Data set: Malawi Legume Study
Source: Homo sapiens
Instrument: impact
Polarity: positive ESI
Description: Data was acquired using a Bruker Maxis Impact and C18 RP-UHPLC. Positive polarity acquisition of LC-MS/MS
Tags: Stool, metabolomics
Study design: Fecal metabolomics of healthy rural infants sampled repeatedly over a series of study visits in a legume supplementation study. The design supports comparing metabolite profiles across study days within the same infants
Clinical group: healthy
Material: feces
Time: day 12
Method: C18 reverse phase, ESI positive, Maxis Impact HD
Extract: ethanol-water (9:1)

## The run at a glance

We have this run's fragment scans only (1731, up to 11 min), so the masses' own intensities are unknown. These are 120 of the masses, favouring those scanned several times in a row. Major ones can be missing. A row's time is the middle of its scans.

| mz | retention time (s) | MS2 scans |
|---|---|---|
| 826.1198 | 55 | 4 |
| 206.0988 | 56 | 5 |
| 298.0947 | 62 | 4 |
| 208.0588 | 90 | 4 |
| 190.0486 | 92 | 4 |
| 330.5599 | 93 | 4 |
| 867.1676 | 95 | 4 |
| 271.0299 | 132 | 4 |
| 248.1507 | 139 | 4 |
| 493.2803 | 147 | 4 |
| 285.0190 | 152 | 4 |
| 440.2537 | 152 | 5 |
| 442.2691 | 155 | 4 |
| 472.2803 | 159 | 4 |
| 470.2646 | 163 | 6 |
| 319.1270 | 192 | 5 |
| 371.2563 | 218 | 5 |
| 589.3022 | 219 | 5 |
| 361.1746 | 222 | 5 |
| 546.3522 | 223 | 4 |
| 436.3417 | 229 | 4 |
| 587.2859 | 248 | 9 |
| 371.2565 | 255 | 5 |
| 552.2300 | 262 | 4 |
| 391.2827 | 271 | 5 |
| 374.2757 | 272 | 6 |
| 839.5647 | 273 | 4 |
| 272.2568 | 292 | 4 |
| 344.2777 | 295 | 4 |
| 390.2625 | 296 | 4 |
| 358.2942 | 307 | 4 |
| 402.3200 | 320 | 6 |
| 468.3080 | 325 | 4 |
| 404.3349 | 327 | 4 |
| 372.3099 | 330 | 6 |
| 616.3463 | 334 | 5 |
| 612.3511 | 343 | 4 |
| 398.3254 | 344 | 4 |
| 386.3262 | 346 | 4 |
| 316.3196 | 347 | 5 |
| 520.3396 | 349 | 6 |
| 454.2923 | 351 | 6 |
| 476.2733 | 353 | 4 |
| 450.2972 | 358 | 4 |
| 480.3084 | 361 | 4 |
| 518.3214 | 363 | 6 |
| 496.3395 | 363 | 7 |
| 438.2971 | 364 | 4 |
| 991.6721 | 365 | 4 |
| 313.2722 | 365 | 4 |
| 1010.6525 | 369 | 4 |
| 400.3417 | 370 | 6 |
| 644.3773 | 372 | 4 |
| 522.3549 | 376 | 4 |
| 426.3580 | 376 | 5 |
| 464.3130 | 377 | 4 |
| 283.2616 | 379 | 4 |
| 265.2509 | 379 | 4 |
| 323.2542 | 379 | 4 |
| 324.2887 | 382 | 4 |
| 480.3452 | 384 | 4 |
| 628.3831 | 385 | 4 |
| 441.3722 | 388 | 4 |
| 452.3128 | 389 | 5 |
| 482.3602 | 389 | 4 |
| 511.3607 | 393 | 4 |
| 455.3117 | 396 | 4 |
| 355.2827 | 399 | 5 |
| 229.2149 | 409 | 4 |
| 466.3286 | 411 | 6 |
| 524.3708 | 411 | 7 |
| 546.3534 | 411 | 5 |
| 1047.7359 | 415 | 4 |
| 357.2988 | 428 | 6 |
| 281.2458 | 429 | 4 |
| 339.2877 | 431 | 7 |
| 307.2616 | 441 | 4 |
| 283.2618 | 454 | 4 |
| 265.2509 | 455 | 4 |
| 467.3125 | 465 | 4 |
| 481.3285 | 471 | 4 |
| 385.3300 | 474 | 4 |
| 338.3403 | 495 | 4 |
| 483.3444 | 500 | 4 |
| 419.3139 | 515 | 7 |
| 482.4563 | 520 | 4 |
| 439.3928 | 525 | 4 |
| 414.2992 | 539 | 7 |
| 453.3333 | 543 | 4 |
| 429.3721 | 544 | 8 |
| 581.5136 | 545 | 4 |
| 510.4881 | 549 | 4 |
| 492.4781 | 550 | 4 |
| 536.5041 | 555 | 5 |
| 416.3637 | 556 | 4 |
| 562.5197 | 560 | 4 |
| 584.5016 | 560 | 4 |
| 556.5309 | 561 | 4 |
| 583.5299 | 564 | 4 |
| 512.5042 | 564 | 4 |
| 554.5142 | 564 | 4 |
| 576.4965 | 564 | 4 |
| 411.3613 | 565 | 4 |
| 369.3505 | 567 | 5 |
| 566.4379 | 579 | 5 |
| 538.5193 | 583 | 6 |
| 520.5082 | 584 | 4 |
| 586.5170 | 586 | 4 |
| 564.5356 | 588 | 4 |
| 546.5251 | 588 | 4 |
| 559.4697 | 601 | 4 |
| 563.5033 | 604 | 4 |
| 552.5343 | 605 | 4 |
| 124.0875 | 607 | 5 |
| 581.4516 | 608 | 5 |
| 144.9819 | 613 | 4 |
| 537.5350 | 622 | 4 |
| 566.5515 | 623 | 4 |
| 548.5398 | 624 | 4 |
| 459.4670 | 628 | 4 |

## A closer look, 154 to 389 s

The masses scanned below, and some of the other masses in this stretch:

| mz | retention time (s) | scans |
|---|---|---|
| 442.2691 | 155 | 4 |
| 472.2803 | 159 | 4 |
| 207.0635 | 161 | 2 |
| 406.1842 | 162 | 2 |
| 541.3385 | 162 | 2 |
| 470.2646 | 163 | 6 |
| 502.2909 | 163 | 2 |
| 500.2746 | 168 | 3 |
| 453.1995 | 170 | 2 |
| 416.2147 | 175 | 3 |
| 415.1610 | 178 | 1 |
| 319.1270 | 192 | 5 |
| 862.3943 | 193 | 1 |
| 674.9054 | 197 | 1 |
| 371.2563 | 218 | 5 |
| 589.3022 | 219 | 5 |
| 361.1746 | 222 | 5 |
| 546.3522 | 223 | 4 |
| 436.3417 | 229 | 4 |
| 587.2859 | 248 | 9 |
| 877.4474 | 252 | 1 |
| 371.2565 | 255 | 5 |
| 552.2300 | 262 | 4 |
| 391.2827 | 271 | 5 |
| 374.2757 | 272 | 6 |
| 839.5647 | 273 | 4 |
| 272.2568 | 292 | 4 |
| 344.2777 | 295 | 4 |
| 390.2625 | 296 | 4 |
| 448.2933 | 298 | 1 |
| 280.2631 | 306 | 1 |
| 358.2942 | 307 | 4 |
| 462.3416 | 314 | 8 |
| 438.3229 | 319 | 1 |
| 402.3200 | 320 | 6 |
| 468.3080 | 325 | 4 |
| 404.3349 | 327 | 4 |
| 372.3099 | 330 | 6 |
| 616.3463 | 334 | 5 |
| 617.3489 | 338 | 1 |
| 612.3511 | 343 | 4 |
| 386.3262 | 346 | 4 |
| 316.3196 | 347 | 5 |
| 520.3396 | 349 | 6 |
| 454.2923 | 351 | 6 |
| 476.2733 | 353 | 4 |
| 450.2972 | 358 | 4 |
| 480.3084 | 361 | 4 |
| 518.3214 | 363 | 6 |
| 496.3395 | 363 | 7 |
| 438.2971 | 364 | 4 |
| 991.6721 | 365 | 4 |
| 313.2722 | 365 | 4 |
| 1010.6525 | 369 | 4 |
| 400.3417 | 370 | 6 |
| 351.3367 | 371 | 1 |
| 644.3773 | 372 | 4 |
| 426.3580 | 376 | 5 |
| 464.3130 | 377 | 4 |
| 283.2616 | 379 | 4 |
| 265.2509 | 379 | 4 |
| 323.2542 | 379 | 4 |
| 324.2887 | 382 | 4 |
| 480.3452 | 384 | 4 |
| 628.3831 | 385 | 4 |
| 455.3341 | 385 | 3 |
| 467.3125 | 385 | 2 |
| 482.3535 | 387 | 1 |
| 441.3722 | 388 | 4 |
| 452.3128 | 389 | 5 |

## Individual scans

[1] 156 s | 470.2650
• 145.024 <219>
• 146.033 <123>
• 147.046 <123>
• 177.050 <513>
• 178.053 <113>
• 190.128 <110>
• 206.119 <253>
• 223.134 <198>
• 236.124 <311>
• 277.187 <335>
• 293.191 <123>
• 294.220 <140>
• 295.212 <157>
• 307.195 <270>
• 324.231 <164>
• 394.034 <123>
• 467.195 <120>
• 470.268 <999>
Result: C26H36N3O5+; most likely C26H35N3O5 as [M+H]+. No structure assigned. A better scan would help confirm this.
Annotated peaks:
- 470.268 C26H36N3O5+ (precursor)
- 324.231 C22H30NO+ (C4H6N2O4 lost)
- 294.220 C21H28N+ (C5H8N2O5 lost)
- 293.191 C21H25O+ (C5H11N3O4 lost)
- 236.124 C8H18N3O5+
- 223.134 C13H19O3+
- 206.119 C12H16NO2+
- 177.050 C5H9N2O5+
- 145.024 C4H5N2O4+

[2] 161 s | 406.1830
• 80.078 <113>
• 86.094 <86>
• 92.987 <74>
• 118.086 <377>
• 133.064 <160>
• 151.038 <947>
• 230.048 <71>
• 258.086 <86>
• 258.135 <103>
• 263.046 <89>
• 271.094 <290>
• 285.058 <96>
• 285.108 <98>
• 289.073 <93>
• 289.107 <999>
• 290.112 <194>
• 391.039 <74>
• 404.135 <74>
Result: Tentative composition C21H28NO7+.
Annotated peaks:
- 289.107 C16H17O5+ (C5H11NO2 lost)
- 271.094 C16H15O4+ (C5H13NO3 lost)
- 258.135 C12H20NO5+ (C9H8O2 lost)
- 151.038 C8H7O3+
- 133.064 C9H9O+
- 118.086 C5H12NO2+

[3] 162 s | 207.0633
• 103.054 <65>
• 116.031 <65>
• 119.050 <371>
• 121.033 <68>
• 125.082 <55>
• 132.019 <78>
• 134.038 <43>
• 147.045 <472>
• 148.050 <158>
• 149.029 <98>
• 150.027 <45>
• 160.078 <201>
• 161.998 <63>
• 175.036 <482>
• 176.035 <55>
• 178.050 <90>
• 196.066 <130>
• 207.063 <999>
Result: C11H11O4+; most likely C11H10O4 as [M+H]+. No structure assigned.

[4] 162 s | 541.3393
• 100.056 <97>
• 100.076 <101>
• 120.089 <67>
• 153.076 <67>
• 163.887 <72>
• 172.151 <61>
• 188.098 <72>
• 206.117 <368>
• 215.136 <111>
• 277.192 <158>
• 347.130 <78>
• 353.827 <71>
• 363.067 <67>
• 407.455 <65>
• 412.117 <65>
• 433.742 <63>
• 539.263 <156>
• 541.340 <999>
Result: Tentative composition C30H45N4O5+. A better scan would help confirm this.

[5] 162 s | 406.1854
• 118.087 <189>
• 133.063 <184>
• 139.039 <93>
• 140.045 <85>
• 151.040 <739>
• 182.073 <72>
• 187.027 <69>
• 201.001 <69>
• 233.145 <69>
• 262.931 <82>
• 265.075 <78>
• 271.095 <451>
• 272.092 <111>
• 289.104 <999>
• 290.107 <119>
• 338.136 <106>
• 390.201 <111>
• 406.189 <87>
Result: Fragments with one fitting formula: 118.087 C5H12NO2+. No formula scored well. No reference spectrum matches.

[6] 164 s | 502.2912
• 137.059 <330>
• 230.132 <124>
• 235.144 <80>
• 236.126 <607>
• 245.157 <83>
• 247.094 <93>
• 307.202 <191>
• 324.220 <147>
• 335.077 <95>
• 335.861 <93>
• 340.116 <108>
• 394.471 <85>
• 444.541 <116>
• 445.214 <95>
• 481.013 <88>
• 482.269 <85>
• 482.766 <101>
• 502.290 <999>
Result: Tentative composition C27H40N3O6+. A better scan would help confirm this.
Annotated peaks:
- 502.290 C27H40N3O6+ (precursor)
- 307.202 C17H27N2O3+ (C10H13NO3 lost)
- 236.126 C13H18NO3+
- 235.144 C13H19N2O2+
- 137.059 C8H9O2+

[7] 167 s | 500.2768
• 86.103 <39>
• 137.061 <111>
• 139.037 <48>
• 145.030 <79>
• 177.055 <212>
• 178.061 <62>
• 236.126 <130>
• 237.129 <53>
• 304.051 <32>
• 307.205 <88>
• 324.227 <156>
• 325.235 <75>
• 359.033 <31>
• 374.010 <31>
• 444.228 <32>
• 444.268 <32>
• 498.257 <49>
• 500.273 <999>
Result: C27H38N3O6+; most likely C27H37N3O6 as [M+H]+. No structure assigned. A better scan would help confirm this.
Ranked candidates for C27H37N3O6 [M+H]+:
- COc1cc(C=CC(=O)NCCCCNCCCNC(=O)CCc2ccc(O)c(OC)c2)ccc1O (in silico) (8%)
- COc1cc(C=CC(=O)N(CCCCN)CCCNC(=O)CCc2ccc(O)c(OC)c2)ccc1O (in silico) (4%)
- none of these (88%)
Annotated peaks:
- 500.273 C27H38N3O6+ (precursor)
- 324.227 C17H30N3O3+ (C10H8O3 lost)
- 307.205 C22H27O+ (C5H11N3O5 lost)
- 236.126 C13H18NO3+
- 178.061 C8H8N3O2+
- 177.055 C10H9O3+

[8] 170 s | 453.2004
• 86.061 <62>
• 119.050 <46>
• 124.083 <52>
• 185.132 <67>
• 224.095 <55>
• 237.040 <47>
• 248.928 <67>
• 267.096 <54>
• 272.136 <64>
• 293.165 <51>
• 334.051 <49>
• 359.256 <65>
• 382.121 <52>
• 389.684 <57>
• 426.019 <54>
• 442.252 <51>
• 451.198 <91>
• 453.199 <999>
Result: The ion is C23H30N2NaO6+. This ion alone may not settle the call.

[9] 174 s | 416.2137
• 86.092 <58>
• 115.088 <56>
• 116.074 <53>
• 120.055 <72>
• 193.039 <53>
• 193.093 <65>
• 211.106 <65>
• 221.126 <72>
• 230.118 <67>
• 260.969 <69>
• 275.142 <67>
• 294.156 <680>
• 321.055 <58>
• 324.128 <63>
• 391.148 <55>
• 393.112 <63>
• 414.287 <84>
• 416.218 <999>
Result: Formula candidates: C22H30N3O5+ 0.10. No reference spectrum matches.

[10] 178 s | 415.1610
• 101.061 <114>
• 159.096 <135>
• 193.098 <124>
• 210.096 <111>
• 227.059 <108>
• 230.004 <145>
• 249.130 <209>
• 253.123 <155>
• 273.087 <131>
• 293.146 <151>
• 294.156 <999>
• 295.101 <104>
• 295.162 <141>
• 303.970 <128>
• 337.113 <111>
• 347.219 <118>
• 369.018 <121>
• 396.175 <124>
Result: Fragments with one fitting formula: 101.061 C5H9O2+. No formula scored well. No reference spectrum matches.

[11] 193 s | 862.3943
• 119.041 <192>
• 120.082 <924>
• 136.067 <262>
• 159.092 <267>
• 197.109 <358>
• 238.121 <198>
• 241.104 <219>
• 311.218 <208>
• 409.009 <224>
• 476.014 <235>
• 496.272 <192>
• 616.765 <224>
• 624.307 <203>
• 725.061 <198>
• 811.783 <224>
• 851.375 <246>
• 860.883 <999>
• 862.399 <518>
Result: Fragments with one fitting formula: 120.082 C8H10N+. Often a marker: 120.082 (phenylalanine immonium); isomers are possible. No formula scored well. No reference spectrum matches.

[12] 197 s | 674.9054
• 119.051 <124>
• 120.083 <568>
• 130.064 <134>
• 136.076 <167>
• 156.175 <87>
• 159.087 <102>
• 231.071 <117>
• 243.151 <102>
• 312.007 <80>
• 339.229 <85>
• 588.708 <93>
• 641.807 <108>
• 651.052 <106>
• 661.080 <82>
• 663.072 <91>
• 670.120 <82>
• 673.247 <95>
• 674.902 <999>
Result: Fragments with one fitting formula: 156.175 C10H22N+, 136.076 C8H10NO+. Often a marker: 136.076 (tyrosine immonium); isomers are possible. No formula scored well. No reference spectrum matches.

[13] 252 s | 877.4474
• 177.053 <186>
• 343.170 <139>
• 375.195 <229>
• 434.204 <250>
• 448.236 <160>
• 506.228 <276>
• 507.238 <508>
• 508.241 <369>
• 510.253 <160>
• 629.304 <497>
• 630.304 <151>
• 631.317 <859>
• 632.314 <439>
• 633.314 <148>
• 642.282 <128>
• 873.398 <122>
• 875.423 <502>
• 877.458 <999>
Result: Tentative composition C44H70NaO16+. A better scan would help confirm this.
Annotated peaks:
- 877.458 C44H70NaO16+ (precursor)
- 629.304 C27H49O16+

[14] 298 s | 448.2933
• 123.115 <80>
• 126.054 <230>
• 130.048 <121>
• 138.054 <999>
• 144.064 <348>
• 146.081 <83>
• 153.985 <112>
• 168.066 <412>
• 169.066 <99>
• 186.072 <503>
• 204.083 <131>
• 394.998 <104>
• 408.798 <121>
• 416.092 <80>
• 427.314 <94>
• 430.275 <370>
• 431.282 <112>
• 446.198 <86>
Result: Fragments with one fitting formula: 146.081 C6H12NO3+. No formula scored well. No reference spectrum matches.

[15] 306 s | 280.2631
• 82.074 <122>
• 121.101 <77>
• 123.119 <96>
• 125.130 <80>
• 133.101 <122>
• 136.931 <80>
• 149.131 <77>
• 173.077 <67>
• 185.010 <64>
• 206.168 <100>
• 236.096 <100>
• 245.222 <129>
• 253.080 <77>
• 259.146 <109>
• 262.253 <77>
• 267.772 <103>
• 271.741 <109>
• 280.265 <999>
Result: C18H34NO+; most likely C18H33NO as [M+H]+. No structure assigned.

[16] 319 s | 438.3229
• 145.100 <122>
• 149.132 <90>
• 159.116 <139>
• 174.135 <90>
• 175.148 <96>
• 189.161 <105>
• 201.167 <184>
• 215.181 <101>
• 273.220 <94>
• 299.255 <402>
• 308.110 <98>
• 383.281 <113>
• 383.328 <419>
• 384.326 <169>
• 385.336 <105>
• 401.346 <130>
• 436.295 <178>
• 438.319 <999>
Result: Tentative composition C25H44NO5+. A better scan would help confirm this.

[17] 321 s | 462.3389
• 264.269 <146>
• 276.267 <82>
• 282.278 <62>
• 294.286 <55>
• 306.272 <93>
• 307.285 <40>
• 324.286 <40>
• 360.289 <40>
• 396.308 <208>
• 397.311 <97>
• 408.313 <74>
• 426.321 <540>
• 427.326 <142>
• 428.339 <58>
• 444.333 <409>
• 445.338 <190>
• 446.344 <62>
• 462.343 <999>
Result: C24H48NO7+; most likely C24H47NO7 as [M+H]+. No structure assigned.
Ranked candidates for C24H47NO7 [M+H]+:
- CCCCCCCCCCCCCC=CC(O)C(CO)NC(C=O)C(O)C(O)C(O)CO (in silico) (7%)
- CCCCCCCC(CCCCCC=CC(O)C(N)CO)C1OC(CO)C(O)C(O)C1O (5%)
- CCCCCCCCCCCCCC=CC(O)(C(N)CO)C1OC(CO)C(O)C(O)C1O (4%)
- none of these (84%)
Annotated peaks:
- 462.343 C24H48NO7+ (precursor)
- 444.333 C24H46NO6+ (H2O lost)
- 426.321 C24H44NO5+ (2 H2O lost)
- 408.313 C24H42NO4+ (3 H2O lost)
- 396.308 C23H42NO4+
- 360.289 C23H38NO2+
- 282.278 C18H36NO+ (C6H12O6 lost)
- 264.269 C18H34N+ (C6H14O7 lost)

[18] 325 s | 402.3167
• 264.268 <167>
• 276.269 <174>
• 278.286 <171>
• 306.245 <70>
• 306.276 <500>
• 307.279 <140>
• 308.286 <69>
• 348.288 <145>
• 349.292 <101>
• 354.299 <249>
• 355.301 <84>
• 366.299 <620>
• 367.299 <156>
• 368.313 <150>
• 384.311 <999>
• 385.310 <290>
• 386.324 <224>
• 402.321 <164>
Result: C22H44NO5+; most likely C22H43NO5 as [M+H]+. No structure assigned.
Ranked candidates for C22H43NO5 [M+H]+:
- 2-[[(Z)-hexadec-9-enyl]amino]-3,4,5,6-tetrahydroxyhexanal, CCCCCCC=CCCCCCCCCNC(C=O)C(O)C(O)C(O)CO (41%)
- CCCCCCC=CCCCCCCCCNC1C(O)OC(CO)C(O)C1O (21%)
- none of these (38%)
Annotated peaks:
- 402.321 C22H44NO5+ (precursor)
- 384.311 C22H42NO4+ (H2O lost)
- 366.299 C22H40NO3+ (2 H2O lost)
- 354.299 C21H40NO3+ (CH4O2 lost)
- 349.292 C19H41O5+ (C3H3N lost)
- 348.288 C22H38NO2+ (3 H2O lost)
- 306.276 C20H36NO+
- 306.245 C19H32NO2+
- 278.286 C19H36N+ (C3H8O5 lost)
- 276.269 C19H34N+
- 264.268 C18H34N+ (C4H10O5 lost)

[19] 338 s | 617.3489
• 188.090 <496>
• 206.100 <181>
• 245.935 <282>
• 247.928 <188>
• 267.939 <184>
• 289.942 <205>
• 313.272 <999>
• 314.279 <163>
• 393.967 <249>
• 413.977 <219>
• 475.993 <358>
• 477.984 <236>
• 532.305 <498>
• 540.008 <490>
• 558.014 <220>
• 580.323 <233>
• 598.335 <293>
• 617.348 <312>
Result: Tentative composition C27H55NO12P+. The selected precursor is its M+1 isotope peak.

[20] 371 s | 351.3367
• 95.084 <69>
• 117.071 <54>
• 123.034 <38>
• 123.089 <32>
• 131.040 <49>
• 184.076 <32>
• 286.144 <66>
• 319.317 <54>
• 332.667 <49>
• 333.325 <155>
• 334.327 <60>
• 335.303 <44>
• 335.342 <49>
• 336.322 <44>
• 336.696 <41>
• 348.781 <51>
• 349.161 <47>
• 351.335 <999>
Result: Tentative composition C22H43N2O+. A better scan would help confirm this.

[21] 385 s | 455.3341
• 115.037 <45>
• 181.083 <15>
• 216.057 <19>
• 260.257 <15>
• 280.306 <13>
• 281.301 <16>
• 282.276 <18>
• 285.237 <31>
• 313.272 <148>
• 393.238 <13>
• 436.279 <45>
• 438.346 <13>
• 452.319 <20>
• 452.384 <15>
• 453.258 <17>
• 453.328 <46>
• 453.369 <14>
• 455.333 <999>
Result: Tentative composition C24H48NaO6+. A better scan would help confirm this.

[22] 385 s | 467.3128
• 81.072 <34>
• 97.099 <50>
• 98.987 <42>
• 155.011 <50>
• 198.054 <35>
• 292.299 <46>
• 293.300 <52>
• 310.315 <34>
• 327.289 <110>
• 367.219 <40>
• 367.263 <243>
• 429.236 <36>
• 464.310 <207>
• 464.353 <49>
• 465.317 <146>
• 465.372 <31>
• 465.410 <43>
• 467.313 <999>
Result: Tentative composition C30H43O4+.

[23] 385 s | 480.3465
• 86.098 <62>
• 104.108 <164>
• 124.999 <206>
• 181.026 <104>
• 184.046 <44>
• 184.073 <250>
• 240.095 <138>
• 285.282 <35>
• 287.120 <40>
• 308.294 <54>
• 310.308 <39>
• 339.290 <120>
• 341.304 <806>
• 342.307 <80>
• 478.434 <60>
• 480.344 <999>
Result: C24H51NO6P+; most likely C24H50NO6P as [M+H]+. No structure assigned. Likely class: Glycerophospholipids.
Annotated peaks:
- 480.344 C24H51NO6P+ (precursor)
- 341.304 C21H41O3+ (C3H10NO3P lost)
- 339.290 C21H39O3+
- 310.308 C20H40NO+ (C4H11O5P lost)
- 308.294 C20H38NO+
- 184.073 C5H15NO4P+
- 181.026 C5H10O5P+
- 124.999 C2H6O4P+
- 104.108 C5H14NO+

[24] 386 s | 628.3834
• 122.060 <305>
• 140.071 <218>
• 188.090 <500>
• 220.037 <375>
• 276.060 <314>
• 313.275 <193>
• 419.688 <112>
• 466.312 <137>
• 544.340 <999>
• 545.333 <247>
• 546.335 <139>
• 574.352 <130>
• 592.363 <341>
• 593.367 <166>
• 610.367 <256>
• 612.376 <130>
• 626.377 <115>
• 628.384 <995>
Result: Neutral losses: 2 H2O to 592.363, 3 H2O to 574.352. Fragments with one fitting formula: 140.071 C7H10NO2+. No formula scored well. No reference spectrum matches.

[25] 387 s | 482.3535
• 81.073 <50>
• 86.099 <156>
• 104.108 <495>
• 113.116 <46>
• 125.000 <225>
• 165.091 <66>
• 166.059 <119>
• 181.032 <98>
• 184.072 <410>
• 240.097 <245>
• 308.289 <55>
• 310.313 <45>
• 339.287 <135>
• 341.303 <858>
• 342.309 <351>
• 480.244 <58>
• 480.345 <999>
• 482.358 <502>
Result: The ion is C24H53NO6P+.

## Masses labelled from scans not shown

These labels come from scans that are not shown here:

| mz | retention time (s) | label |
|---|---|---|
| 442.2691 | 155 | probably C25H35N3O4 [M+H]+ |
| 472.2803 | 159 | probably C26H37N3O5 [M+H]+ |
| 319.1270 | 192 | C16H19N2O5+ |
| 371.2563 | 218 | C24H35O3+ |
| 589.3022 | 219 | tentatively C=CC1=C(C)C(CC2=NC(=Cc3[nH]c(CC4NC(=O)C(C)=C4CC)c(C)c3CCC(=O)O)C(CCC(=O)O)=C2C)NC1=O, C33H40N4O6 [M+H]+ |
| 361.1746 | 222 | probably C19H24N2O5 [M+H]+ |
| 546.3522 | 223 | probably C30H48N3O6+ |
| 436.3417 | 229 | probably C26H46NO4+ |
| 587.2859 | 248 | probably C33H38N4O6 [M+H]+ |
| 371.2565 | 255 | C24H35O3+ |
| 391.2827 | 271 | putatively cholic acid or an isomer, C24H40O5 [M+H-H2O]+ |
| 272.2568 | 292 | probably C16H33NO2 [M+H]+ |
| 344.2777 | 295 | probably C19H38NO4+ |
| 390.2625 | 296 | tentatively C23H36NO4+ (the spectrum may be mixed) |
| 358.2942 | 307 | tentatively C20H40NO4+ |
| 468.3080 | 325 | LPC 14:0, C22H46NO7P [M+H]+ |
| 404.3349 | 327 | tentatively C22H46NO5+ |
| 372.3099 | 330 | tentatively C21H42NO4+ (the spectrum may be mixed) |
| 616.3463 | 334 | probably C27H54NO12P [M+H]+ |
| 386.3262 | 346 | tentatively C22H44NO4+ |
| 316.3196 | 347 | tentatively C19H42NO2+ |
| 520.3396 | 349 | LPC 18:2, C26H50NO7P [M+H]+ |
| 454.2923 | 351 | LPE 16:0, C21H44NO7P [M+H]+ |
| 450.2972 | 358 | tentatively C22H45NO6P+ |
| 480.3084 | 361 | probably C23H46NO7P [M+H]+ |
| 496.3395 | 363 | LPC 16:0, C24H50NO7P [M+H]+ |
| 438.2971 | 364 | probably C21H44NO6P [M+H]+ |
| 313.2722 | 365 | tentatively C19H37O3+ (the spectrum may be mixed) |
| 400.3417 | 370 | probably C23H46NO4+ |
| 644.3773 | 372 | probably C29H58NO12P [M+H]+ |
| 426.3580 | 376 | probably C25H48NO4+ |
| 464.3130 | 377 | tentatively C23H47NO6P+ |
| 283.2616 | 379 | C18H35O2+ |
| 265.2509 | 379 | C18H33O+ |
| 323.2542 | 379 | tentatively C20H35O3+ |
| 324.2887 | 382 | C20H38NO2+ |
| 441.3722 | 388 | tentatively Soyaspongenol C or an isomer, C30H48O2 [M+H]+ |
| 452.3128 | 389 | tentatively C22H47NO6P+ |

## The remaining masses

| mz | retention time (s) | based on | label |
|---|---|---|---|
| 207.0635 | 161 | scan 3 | probably C11H10O4 [M+H]+ |
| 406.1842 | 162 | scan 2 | tentatively C21H28NO7+ |
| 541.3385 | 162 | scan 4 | tentatively C30H45N4O5+ |
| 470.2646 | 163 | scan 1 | probably C26H35N3O5 [M+H]+ |
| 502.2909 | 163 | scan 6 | tentatively C27H40N3O6+ |
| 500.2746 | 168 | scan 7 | probably C27H37N3O6 [M+H]+ |
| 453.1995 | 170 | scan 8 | probably C23H30N2NaO6+ |
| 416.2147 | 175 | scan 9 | no label |
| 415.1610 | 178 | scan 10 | no label |
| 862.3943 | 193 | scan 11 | no label |
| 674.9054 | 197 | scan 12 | no label |
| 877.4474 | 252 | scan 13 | tentatively C44H70NaO16+ |
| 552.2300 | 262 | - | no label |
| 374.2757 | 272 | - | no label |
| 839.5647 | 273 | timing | probably [2M+Na]+ of the molecule that gives 391.2827 (putatively cholic acid or an isomer) |
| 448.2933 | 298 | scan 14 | no label |
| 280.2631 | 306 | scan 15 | probably C18H33NO [M+H]+ |
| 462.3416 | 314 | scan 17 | probably C24H47NO7 [M+H]+ |
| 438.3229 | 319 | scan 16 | tentatively C25H44NO5+ |
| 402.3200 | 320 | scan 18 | probably C22H43NO5 [M+H]+ |
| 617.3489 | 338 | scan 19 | perhaps an isotope peak of C27H55NO12P+ |
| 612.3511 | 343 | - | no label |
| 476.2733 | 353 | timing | probably [M+Na]+ of the molecule that gives 454.2923 (LPE 16:0) |
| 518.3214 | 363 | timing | probably [M+Na]+ of the molecule that gives 496.3395 (LPC 16:0) |
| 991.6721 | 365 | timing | probably [2M+H]+ of the molecule that gives 496.3395 (LPC 16:0) |
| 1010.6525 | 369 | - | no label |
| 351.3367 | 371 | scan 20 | tentatively C22H43N2O+ |
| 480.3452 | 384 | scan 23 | probably C24H50NO6P [M+H]+ |
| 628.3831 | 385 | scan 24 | no label |
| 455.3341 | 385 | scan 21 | tentatively C24H48NaO6+ |
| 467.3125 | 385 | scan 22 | tentatively C30H43O4+ |
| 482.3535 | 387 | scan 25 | probably C24H53NO6P+ |

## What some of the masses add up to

- At 271 s, 2 masses probably come from one molecule, putatively cholic acid or an isomer (C24H40O5): 391.2827 [M+H-H2O]+ and 839.5647 [2M+Na]+.
- At 351 s, 2 masses probably come from one molecule, LPE 16:0 (C21H44NO7P): 454.2923 [M+H]+ and 476.2733 [M+Na]+.
- At 363 s, 3 masses probably come from one molecule, LPC 16:0 (C24H50NO7P): 496.3395 [M+H]+, 518.3214 [M+Na]+ and 991.6721 [2M+H]+.